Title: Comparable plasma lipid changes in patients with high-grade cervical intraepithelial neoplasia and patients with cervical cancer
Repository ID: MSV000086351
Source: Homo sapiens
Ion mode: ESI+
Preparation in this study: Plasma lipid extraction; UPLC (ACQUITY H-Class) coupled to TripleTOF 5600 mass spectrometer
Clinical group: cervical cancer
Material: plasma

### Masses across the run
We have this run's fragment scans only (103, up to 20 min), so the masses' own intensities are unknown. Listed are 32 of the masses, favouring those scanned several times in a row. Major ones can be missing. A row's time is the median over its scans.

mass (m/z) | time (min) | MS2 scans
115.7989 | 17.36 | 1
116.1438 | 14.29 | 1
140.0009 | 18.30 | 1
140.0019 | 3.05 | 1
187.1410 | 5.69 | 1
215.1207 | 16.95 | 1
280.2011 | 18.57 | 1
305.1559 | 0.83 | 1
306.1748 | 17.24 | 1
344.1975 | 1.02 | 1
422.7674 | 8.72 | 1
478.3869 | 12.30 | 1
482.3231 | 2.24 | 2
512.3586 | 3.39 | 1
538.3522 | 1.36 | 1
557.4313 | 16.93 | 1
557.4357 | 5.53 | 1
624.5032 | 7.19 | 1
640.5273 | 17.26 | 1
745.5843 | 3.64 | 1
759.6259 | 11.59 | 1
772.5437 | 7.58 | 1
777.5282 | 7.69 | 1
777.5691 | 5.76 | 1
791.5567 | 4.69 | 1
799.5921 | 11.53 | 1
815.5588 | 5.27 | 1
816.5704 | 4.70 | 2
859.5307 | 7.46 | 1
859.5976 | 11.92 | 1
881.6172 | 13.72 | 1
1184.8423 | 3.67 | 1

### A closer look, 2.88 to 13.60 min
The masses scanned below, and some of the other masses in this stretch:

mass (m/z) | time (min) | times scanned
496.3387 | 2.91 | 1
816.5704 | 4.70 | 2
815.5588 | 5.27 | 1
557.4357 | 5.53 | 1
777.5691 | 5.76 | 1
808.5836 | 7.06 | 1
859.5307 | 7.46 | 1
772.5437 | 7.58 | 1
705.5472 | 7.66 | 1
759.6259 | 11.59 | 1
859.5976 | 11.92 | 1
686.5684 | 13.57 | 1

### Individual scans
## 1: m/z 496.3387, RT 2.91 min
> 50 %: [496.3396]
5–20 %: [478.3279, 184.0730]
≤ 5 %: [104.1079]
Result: Best ion formula, uncertain: C24H51NO7P+.
Peak formulas, by exact mass:
  104.1079 C5H14NO+
  184.0730 C5H15NO4P+
  478.3279 C24H49NO6P+ (loss of H2O)
  496.3396 C24H51NO7P+ (precursor)

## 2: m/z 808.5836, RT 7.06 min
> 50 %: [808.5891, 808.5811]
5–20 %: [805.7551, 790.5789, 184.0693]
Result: Probably PC 38:5, C46H82NO8P, as [M+H]+.

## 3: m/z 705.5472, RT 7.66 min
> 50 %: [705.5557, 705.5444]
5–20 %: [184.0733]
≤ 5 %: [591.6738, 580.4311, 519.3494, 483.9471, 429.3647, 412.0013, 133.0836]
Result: Tentatively the lipid SM 33:1;O3 (C38H77N2O7P, [M+H]+).
Peak formulas, by exact mass:
  184.0733 C5H15NO4P+
  519.3494 C27H52O7P+
  580.4311 C30H63NO7P+
  705.5557 C38H78N2O7P+ (precursor)

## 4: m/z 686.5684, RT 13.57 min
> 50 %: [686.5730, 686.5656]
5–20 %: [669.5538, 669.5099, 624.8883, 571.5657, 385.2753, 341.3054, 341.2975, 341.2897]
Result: Best ion formula, uncertain: C43H76NO5+.
Peak formulas, by exact mass:
  341.3054 C21H41O3+
  385.2753 C25H37O3+
  686.5656 C43H76NO5+ (precursor)
  686.5730 C43H76NO5+ (precursor)

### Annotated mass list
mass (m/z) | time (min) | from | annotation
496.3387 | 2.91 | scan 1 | tentatively C24H51NO7P+
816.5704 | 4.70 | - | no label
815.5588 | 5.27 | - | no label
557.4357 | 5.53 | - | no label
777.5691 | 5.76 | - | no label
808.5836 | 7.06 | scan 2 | likely PC 38:5, C46H82NO8P [M+H]+
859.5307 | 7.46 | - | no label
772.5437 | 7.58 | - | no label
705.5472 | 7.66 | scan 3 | tentatively SM 33:1;O3, C38H77N2O7P [M+H]+
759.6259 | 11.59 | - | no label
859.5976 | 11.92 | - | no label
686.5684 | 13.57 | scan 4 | tentatively C43H76NO5+